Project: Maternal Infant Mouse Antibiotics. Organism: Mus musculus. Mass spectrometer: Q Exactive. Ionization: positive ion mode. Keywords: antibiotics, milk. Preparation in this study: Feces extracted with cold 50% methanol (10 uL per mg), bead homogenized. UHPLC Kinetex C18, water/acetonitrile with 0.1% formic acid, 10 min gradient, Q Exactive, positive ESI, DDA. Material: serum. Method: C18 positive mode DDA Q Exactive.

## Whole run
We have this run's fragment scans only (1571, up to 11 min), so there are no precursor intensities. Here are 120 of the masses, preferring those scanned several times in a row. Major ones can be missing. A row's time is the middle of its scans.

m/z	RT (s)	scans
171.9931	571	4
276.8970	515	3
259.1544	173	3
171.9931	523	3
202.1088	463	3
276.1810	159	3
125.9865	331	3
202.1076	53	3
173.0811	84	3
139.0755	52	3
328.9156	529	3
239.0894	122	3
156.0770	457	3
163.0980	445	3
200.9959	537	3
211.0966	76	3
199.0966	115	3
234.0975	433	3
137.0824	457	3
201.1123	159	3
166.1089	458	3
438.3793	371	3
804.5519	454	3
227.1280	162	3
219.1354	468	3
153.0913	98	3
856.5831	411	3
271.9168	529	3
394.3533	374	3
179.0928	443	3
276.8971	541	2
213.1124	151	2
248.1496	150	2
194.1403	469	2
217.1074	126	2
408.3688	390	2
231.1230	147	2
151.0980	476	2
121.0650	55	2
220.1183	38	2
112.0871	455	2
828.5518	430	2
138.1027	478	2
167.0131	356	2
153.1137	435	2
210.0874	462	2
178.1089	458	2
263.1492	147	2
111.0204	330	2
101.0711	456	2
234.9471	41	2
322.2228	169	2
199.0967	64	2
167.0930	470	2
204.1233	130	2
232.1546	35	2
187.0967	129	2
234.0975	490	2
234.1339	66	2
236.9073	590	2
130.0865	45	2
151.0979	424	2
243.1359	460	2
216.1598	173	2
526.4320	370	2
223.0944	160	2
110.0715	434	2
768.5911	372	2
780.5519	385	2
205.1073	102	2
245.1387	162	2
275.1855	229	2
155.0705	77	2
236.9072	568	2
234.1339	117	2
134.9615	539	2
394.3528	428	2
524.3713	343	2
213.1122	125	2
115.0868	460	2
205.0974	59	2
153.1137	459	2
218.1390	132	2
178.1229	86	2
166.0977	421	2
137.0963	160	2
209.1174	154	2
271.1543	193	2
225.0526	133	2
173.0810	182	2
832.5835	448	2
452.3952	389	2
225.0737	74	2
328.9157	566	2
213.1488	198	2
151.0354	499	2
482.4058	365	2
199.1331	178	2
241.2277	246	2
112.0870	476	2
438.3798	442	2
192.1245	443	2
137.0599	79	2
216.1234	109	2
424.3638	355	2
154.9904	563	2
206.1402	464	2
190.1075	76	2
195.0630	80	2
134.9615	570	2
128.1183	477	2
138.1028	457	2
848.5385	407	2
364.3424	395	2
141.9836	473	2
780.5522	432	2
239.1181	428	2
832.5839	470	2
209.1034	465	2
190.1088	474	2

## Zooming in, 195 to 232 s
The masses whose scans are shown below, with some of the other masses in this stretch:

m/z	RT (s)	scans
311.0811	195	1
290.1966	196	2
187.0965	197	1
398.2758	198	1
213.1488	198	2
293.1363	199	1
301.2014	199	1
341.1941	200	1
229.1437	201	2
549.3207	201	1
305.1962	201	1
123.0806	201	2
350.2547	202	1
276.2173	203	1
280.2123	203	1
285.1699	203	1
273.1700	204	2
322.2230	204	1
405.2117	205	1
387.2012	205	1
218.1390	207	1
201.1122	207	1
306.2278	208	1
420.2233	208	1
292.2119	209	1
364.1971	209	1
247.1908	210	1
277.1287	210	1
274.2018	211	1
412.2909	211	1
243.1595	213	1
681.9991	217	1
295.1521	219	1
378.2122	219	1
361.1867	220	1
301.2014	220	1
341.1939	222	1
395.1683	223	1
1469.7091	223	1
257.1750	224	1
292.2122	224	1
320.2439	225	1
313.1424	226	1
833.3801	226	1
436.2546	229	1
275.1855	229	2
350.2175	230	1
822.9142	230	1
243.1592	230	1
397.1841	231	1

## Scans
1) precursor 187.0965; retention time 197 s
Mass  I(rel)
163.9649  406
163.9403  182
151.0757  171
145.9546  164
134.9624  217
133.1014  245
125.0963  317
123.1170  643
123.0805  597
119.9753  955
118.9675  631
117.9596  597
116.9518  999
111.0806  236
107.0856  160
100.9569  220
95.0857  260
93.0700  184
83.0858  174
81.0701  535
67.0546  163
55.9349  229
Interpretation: Best ion formula, uncertain: C9H15O4+. Much of the strong signal is not assigned to this ion.

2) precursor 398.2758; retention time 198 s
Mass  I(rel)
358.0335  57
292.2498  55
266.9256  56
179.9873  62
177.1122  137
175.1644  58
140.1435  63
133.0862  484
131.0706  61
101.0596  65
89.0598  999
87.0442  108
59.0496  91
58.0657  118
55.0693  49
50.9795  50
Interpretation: Ion C18H40NO8+, likely [M+NH4]+ of C18H36O8; structure open. Class: Organooxygen compounds.
Assigned peaks: 59.0496 C3H7O+; 87.0442 C4H7O2+; 89.0598 C4H9O2+; 101.0596 C5H9O2+; 131.0706 C6H11O3+; 133.0862 C6H13O3+; 177.1122 C8H17O4+

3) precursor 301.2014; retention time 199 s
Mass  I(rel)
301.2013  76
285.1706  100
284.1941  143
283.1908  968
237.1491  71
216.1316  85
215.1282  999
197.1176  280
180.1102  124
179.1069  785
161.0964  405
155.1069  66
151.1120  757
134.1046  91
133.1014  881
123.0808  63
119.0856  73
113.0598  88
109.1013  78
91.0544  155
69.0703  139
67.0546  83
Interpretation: Ion C16H29O5+, likely [M+H]+ of C16H28O5; structure open.
Assigned peaks: 67.0546 C5H7+; 69.0703 C5H9+; 91.0544 C7H7+; 109.1013 C8H13+; 113.0598 C6H9O2+; 119.0856 C9H11+; 123.0808 C8H11O+; 133.1014 C10H13+; 151.1120 C10H15O+; 155.1069 C9H15O2+; 161.0964 C11H13O+; 197.1176 C11H17O3+; 215.1282 C11H19O4+ (loss of C5H10O); 237.1491 C14H21O3+; 283.1908 C16H27O4+ (loss of H2O); 285.1706 C15H25O5+ (loss of CH4); 301.2013 C16H29O5+ (precursor)

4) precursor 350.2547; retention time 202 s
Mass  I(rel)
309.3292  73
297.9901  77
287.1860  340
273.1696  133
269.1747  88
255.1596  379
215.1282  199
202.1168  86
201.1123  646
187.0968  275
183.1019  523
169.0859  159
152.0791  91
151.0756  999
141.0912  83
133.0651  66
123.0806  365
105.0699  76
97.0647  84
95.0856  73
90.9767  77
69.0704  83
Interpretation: Low-mass fragments fit 141.0912 C8H13O2+, 123.0806 C8H11O+, 105.0699 C8H9+, 97.0647 C6H9O+, 95.0856 C7H11+, 69.0704 C5H9+. Ranked ion formulas (unconfirmed): C17H36NO6+, score 0.27. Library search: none.

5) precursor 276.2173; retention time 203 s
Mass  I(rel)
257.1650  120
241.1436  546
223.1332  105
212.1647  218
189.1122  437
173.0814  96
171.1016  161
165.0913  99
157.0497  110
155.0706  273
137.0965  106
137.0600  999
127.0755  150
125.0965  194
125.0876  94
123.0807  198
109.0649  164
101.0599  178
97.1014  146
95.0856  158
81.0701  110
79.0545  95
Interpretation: Composition C14H30NO4+; not identified further. Another ion of the same compound would help confirm this.
Assigned peaks: 79.0545 C6H7+; 81.0701 C6H9+; 95.0856 C7H11+; 97.1014 C7H13+; 101.0599 C5H9O2+; 109.0649 C7H9O+; 123.0807 C8H11O+; 125.0965 C8H13O+; 127.0755 C7H11O2+; 137.0600 C8H9O2+; 137.0965 C9H13O+; 189.1122 C9H17O4+ (loss of C5H13N); 212.1647 C12H22NO2+

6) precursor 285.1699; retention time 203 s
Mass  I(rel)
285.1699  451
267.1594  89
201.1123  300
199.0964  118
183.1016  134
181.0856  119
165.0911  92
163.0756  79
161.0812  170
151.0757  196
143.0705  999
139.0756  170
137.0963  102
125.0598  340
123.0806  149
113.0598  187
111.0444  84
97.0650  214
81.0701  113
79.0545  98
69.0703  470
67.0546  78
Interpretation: Composition C15H25O5+; not identified further.
Assigned peaks: 67.0546 C5H7+; 69.0703 C5H9+; 79.0545 C6H7+; 81.0701 C6H9+; 97.0650 C6H9O+; 111.0444 C6H7O2+; 113.0598 C6H9O2+; 123.0806 C8H11O+; 125.0598 C7H9O2+; 137.0963 C9H13O+; 139.0756 C8H11O2+; 143.0705 C7H11O3+; 151.0757 C9H11O2+; 161.0812 C7H13O4+; 165.0911 C10H13O2+; 181.0856 C10H13O3+; 183.1016 C10H15O3+; 199.0964 C10H15O4+ (loss of C5H10O); 201.1123 C10H17O4+ (loss of C5H8O); 267.1594 C15H23O4+ (loss of H2O); 285.1699 C15H25O5+ (precursor)

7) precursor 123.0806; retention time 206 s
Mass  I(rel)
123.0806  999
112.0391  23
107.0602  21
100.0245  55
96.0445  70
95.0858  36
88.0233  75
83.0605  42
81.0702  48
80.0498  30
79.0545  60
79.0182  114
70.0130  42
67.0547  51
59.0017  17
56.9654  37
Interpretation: Ion C8H11O+, likely [M+H]+ of C8H10O; structure open.

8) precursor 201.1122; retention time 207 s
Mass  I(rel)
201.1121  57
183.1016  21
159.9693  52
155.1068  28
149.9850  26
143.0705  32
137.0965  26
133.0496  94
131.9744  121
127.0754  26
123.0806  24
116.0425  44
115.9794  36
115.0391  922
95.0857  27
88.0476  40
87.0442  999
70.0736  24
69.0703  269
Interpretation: Composition C10H17O4+; not identified further.
Assigned peaks: 69.0703 C5H9+; 87.0442 C4H7O2+; 115.0391 C5H7O3+ (loss of C5H10O); 133.0496 C5H9O4+ (loss of C5H8); 201.1121 C10H17O4+ (precursor)

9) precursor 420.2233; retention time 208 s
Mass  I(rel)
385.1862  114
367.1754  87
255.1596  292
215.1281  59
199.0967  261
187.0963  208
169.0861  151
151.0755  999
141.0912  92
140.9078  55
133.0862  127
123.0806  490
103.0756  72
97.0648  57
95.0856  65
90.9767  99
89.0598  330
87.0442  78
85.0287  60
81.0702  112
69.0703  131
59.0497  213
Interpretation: Best ion formula, uncertain: C19H34NO9+.
Assigned peaks: 59.0497 C3H7O+; 69.0703 C5H9+; 81.0702 C6H9+; 85.0287 C4H5O2+; 87.0442 C4H7O2+; 89.0598 C4H9O2+; 95.0856 C7H11+; 97.0648 C6H9O+; 103.0756 C5H11O2+; 123.0806 C8H11O+; 133.0862 C6H13O3+; 141.0912 C8H13O2+; 151.0755 C9H11O2+; 169.0861 C9H13O3+; 187.0963 C9H15O4+; 199.0967 C10H15O4+; 215.1281 C11H19O4+; 255.1596 C14H23O4+; 367.1754 C19H27O7+ (loss of 2 H2O + NH3); 385.1862 C19H29O8+ (loss of H2O + NH3)

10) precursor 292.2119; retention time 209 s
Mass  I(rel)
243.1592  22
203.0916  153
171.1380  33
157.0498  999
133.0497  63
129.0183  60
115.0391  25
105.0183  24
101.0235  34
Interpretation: Ion C14H30NO5+, likely [M+NH4]+ of C14H26O5; structure open. This scan alone may not settle the call.
Possible structures for C14H26O5 [M+NH4]+ (probability): 8-(6-hydroxyhexoxy)-8-oxooctanoic acid, O=C(O)CCCCCCC(=O)OCCCCCCO, p=0.17; other, p=0.83
Assigned peaks: 129.0183 C5H5O4+; 133.0497 C5H9O4+; 157.0498 C7H9O4+

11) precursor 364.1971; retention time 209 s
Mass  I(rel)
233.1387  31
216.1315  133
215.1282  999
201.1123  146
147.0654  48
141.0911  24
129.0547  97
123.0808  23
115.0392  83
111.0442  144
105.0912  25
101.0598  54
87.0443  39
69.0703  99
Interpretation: Ion C16H30NO8+, likely [M+NH4]+ of C16H26O8; structure open.
Assigned peaks: 69.0703 C5H9+; 101.0598 C5H9O2+; 111.0442 C6H7O2+; 115.0392 C5H7O3+; 129.0547 C6H9O3+; 147.0654 C6H11O4+; 201.1123 C10H17O4+; 215.1282 C11H19O4+

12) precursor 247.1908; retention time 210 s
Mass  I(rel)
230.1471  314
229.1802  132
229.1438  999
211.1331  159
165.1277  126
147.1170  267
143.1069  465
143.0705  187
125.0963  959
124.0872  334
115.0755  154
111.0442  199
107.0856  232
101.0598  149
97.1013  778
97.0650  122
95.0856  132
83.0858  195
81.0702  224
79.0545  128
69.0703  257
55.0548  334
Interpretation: Ion C13H27O4+, likely [M+H]+ of C13H26O4; structure open. Class: Fatty Acyls.
Possible structures for C13H26O4 [M+H]+ (probability): 5-hydroxypentyl 8-hydroxyoctanoate, O=C(CCCCCCCO)OCCCCCO, p=0.13; CC(C)(CO)COC(=O)CCCCCCCO (in silico), p=0.03; other, p=0.84
Assigned peaks: 55.0548 C4H7+; 69.0703 C5H9+; 79.0545 C6H7+; 81.0702 C6H9+; 83.0858 C6H11+; 95.0856 C7H11+; 97.0650 C6H9O+; 97.1013 C7H13+; 101.0598 C5H9O2+; 107.0856 C8H11+; 111.0442 C6H7O2+; 115.0755 C6H11O2+; 125.0963 C8H13O+; 143.1069 C8H15O2+; 147.1170 C11H15+; 165.1277 C11H17O+; 229.1802 C13H25O3+ (loss of H2O)

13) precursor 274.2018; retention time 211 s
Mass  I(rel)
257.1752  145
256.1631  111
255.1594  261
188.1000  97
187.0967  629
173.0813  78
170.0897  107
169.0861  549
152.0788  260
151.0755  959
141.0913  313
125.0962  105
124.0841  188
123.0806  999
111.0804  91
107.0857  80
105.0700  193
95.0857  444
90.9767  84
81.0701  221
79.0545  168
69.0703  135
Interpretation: Ion C14H28NO4+, likely [M+NH4]+ of C14H24O4; structure open.
Assigned peaks: 69.0703 C5H9+; 79.0545 C6H7+; 81.0701 C6H9+; 95.0857 C7H11+; 105.0700 C8H9+; 107.0857 C8H11+; 111.0804 C7H11O+; 123.0806 C8H11O+; 125.0962 C8H13O+; 141.0913 C8H13O2+; 173.0813 C8H13O4+; 187.0967 C9H15O4+ (loss of C5H13N); 257.1752 C14H25O4+ (loss of NH3)

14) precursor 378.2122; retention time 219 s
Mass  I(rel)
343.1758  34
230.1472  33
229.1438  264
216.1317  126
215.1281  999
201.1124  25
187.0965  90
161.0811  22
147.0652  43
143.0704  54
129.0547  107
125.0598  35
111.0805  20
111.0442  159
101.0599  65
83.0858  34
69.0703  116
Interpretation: Ion C17H32NO8+, likely [M+NH4]+ of C17H28O8; structure open.
Assigned peaks: 69.0703 C5H9+; 101.0599 C5H9O2+; 111.0442 C6H7O2+; 129.0547 C6H9O3+; 143.0704 C7H11O3+; 147.0652 C6H11O4+; 187.0965 C9H15O4+; 215.1281 C11H19O4+; 229.1438 C12H21O4+

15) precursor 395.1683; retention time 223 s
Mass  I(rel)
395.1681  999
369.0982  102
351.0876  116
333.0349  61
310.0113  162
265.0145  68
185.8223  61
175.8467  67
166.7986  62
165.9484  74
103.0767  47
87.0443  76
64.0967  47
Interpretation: Composition C18H28NaO8+; not identified further. Another ion of the same compound would help confirm this.

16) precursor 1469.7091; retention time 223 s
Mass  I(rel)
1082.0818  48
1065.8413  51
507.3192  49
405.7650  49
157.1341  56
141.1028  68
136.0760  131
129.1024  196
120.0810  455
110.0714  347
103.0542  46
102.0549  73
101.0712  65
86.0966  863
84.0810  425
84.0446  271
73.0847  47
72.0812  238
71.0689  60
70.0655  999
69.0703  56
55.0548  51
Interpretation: Low-mass fragments fit 157.1341 C8H17N2O+, 141.1028 C7H13N2O+, 136.0760 C8H10NO+, 129.1024 C6H13N2O+, 120.0810 C8H10N+, 110.0714 C5H8N3+, 102.0549 C4H8NO2+, 101.0712 C4H9N2O+, 86.0966 C5H12N+, 84.0810 C5H10N+, 84.0446 C4H6NO+, 72.0812 C4H10N+, 70.0655 C4H8N+, 69.0703 C5H9+, 55.0548 C4H7+. Possible markers: 120.0810 (phenylalanine immonium), 110.0714 (histidine immonium), 86.0966 (leucine or isoleucine immonium). No confident formula. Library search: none.

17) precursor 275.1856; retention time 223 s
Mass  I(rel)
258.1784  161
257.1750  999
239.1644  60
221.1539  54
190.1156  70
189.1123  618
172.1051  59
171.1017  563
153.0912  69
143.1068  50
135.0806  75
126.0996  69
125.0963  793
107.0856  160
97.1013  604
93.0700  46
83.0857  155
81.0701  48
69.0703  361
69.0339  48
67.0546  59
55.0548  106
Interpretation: Ion C14H27O5+, likely [M+H]+ of C14H26O5; structure open.
Assigned peaks: 55.0548 C4H7+; 67.0546 C5H7+; 69.0339 C4H5O+; 69.0703 C5H9+; 81.0701 C6H9+; 83.0857 C6H11+; 93.0700 C7H9+; 97.1013 C7H13+; 107.0856 C8H11+; 125.0963 C8H13O+; 135.0806 C9H11O+; 143.1068 C8H15O2+; 171.1017 C9H15O3+; 189.1123 C9H17O4+ (loss of C5H10O); 221.1539 C14H21O2+ (loss of 3 H2O); 239.1644 C14H23O3+ (loss of 2 H2O); 257.1750 C14H25O4+ (loss of H2O)

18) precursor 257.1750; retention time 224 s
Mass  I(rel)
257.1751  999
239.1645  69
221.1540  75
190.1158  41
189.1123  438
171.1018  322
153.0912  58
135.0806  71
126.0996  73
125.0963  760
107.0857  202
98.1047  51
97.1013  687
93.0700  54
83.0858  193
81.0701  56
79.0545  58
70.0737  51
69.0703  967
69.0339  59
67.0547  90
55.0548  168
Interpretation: Composition C14H25O4+; not identified further.
Assigned peaks: 55.0548 C4H7+; 67.0547 C5H7+; 69.0339 C4H5O+; 69.0703 C5H9+; 79.0545 C6H7+; 81.0701 C6H9+; 83.0858 C6H11+; 93.0700 C7H9+; 97.1013 C7H13+; 107.0857 C8H11+; 125.0963 C8H13O+; 135.0806 C9H11O+; 153.0912 C9H13O2+; 171.1018 C9H15O3+ (loss of C5H10O); 189.1123 C9H17O4+ (loss of C5H8); 221.1540 C14H21O2+ (loss of 2 H2O); 239.1645 C14H23O3+ (loss of H2O); 257.1751 C14H25O4+ (precursor)

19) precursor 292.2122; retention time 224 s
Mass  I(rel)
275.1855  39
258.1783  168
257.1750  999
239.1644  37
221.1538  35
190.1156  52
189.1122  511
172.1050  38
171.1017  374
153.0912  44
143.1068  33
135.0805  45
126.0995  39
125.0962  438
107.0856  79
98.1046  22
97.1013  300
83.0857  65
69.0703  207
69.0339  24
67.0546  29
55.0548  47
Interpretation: Appears at about the same time as scan 17, and the two masses fit one molecule, C14H26O5, as [M+H]+ there and [M+NH4]+ here. Tentatively neopentyl glycol azelate, CC(C)(CO)COC(=O)CCCCCCCC(=O)O (C14H26O5, [M+NH4]+). Class: Hydroxy acids and derivatives.
Possible structures for C14H26O5 [M+NH4]+ (probability): neopentyl glycol azelate, CC(C)(CO)COC(=O)CCCCCCCC(=O)O, p=0.54; 9-(5-hydroxypentoxy)-9-oxononanoic acid, O=C(O)CCCCCCCC(=O)OCCCCCO, p=0.04; other, p=0.42
Assigned peaks: 55.0548 C4H7+; 69.0703 C5H9+; 83.0857 C6H11+; 97.1013 C7H13+; 107.0856 C8H11+; 125.0962 C8H13O+; 135.0805 C9H11O+; 153.0912 C9H13O2+; 189.1122 C9H17O4+; 257.1750 C14H25O4+ (loss of H2O + NH3)

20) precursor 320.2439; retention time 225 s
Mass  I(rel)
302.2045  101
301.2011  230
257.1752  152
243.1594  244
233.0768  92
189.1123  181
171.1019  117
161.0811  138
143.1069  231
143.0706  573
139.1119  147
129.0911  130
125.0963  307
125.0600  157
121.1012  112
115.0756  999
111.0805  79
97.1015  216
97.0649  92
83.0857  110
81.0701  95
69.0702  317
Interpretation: Ion C16H34NO5+, likely [M+NH4]+ of C16H30O5; structure open.
Possible structures for C16H30O5 [M+NH4]+ (probability): O=C(O)CCCCCC(=O)OCCCCCCCCCO (in silico), p=0.09; 8-(8-hydroxyoctoxy)-8-oxooctanoic acid, O=C(O)CCCCCCC(=O)OCCCCCCCCO, p=0.06; 8-(8-hydroxyoctanoyloxy)octanoic acid, O=C(O)CCCCCCCOC(=O)CCCCCCCO, p=0.04; O=C(O)CCCCCCCC(=O)OCCCCCCCO (in silico), p=0.03; other, p=0.78
Assigned peaks: 69.0702 C5H9+; 81.0701 C6H9+; 83.0857 C6H11+; 97.0649 C6H9O+; 97.1015 C7H13+; 111.0805 C7H11O+; 115.0756 C6H11O2+; 121.1012 C9H13+; 125.0600 C7H9O2+; 125.0963 C8H13O+; 129.0911 C7H13O2+; 139.1119 C9H15O+; 143.0706 C7H11O3+; 143.1069 C8H15O2+; 161.0811 C7H13O4+; 171.1019 C9H15O3+; 189.1123 C9H17O4+; 243.1594 C13H23O4+; 257.1752 C14H25O4+

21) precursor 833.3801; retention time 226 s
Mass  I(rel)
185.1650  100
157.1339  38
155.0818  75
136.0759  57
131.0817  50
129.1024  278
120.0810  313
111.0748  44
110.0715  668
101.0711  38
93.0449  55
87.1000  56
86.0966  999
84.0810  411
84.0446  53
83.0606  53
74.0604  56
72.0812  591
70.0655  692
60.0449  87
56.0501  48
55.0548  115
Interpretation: Low-mass fragments fit 155.0818 C7H11N2O2+, 136.0759 C8H10NO+, 131.0817 C5H11N2O2+, 129.1024 C6H13N2O+, 120.0810 C8H10N+, 110.0715 C5H8N3+, 93.0449 C5H5N2+, 86.0966 C5H12N+, 84.0810 C5H10N+, 84.0446 C4H6NO+, 83.0606 C4H7N2+, 74.0604 C3H8NO+, 72.0812 C4H10N+, 70.0655 C4H8N+, 60.0449 C2H6NO+. Possible markers: 120.0810 (phenylalanine immonium), 110.0715 (histidine immonium), 86.0966 (leucine or isoleucine immonium). No confident formula. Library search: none.

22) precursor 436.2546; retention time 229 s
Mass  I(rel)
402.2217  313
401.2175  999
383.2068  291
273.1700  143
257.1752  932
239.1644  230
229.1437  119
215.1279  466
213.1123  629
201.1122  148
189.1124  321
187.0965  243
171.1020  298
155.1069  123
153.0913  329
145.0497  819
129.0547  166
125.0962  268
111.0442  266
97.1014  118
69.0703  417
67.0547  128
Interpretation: Ion C20H38NO9+, likely [M+NH4]+ of C20H34O9; structure open.
Assigned peaks: 67.0547 C5H7+; 69.0703 C5H9+; 97.1014 C7H13+; 111.0442 C6H7O2+; 125.0962 C8H13O+; 129.0547 C6H9O3+; 145.0497 C6H9O4+; 153.0913 C9H13O2+; 155.1069 C9H15O2+; 171.1020 C9H15O3+; 187.0965 C9H15O4+; 189.1124 C9H17O4+; 201.1122 C10H17O4+; 213.1123 C11H17O4+; 215.1279 C11H19O4+; 229.1437 C12H21O4+; 239.1644 C14H23O3+; 257.1752 C14H25O4+; 273.1700 C14H25O5+; 383.2068 C20H31O7+ (loss of 2 H2O + NH3); 401.2175 C20H33O8+ (loss of H2O + NH3)

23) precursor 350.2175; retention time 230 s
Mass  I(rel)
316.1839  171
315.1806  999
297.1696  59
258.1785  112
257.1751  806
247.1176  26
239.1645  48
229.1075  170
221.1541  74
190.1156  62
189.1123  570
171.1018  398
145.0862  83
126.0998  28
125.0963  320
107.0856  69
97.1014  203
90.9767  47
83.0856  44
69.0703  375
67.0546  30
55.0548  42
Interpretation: Ion C16H32NO7+, likely [M+NH4]+ of C16H28O7; structure open.
Assigned peaks: 55.0548 C4H7+; 69.0703 C5H9+; 83.0856 C6H11+; 97.1014 C7H13+; 107.0856 C8H11+; 125.0963 C8H13O+; 145.0862 C7H13O3+; 171.1018 C9H15O3+; 189.1123 C9H17O4+; 221.1541 C14H21O2+; 239.1645 C14H23O3+; 257.1751 C14H25O4+ (loss of C2H7NO3); 297.1696 C16H25O5+ (loss of 2 H2O + NH3); 315.1806 C16H27O6+ (loss of H2O + NH3)

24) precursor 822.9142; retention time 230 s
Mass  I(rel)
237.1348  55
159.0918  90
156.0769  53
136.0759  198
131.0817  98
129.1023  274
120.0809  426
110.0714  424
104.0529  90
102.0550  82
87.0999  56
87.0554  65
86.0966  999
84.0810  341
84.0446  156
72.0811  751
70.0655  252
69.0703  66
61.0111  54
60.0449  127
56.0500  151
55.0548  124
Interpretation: Low-mass fragments fit 159.0918 C10H11N2+, 156.0769 C6H10N3O2+, 136.0759 C8H10NO+, 131.0817 C5H11N2O2+, 129.1023 C6H13N2O+, 120.0809 C8H10N+, 110.0714 C5H8N3+, 102.0550 C4H8NO2+, 87.0554 C3H7N2O+, 86.0966 C5H12N+, 84.0810 C5H10N+, 84.0446 C4H6NO+, 72.0811 C4H10N+, 70.0655 C4H8N+, 69.0703 C5H9+, 60.0449 C2H6NO+, 56.0500 C3H6N+, 55.0548 C4H7+. Possible markers: 136.0759 (tyrosine immonium), 120.0809 (phenylalanine immonium), 110.0714 (histidine immonium). No confident formula. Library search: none.

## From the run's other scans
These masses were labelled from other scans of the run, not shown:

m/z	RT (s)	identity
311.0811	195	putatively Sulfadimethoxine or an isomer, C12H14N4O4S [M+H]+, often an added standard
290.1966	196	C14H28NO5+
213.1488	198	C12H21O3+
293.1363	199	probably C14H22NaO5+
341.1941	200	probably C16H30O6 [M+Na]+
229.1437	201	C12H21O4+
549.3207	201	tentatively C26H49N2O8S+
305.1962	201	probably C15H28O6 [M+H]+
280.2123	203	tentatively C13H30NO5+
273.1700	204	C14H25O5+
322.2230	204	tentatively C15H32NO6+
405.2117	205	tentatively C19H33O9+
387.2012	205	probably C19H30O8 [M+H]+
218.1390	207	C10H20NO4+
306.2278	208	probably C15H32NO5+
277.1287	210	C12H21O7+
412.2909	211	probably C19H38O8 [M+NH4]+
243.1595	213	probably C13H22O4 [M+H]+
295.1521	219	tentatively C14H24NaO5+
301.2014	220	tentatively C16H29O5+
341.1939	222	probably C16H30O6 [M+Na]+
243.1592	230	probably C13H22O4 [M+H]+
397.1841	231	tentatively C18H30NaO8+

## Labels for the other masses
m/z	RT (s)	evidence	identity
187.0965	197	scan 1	tentatively C9H15O4+ (the spectrum may be mixed)
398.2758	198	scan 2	probably C18H36O8 [M+NH4]+
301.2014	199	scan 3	probably C16H28O5 [M+H]+
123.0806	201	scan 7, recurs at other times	probably C8H10O [M+H]+ (perhaps background, or a peak's tail)
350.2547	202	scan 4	no label
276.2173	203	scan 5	probably C14H30NO4+
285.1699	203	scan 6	C15H25O5+
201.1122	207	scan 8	C10H17O4+
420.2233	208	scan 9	tentatively C19H34NO9+
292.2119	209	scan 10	probably C14H26O5 [M+NH4]+
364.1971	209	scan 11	probably C16H26O8 [M+NH4]+
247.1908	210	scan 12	probably C13H26O4 [M+H]+
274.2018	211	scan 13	probably C14H24O4 [M+NH4]+
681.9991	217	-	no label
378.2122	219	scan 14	probably C17H28O8 [M+NH4]+
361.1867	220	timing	probably [M+H]+ of the molecule that gives 378.2122 (C17H28O8)
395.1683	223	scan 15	probably C18H28NaO8+
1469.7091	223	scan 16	no label
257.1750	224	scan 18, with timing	probably [M+H-H2O]+ of the molecule that gives 292.2122 (tentatively neopentyl glycol azelate), usually a lab contaminant
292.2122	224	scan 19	tentatively neopentyl glycol azelate, C14H26O5 [M+NH4]+, usually a lab contaminant
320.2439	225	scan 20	probably C16H30O5 [M+NH4]+
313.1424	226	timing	probably [M+K]+ of the molecule that gives 292.2122 (tentatively neopentyl glycol azelate), usually a lab contaminant
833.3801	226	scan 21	no label
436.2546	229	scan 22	probably C20H34O9 [M+NH4]+
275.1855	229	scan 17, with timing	probably [M+H]+ of the molecule that gives 292.2122 (tentatively neopentyl glycol azelate), usually a lab contaminant
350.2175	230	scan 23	probably C16H28O7 [M+NH4]+
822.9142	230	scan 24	no label

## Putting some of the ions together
- At 219 s, 2 masses probably come from one molecule, C17H28O8: 378.2122 [M+NH4]+ and 361.1867 [M+H]+.
- At 224 s, 4 masses probably come from one molecule, tentatively neopentyl glycol azelate (C14H26O5), usually a lab contaminant: 292.2122 [M+NH4]+, 275.1855 [M+H]+, 313.1424 [M+K]+ and 257.1750 [M+H-H2O]+.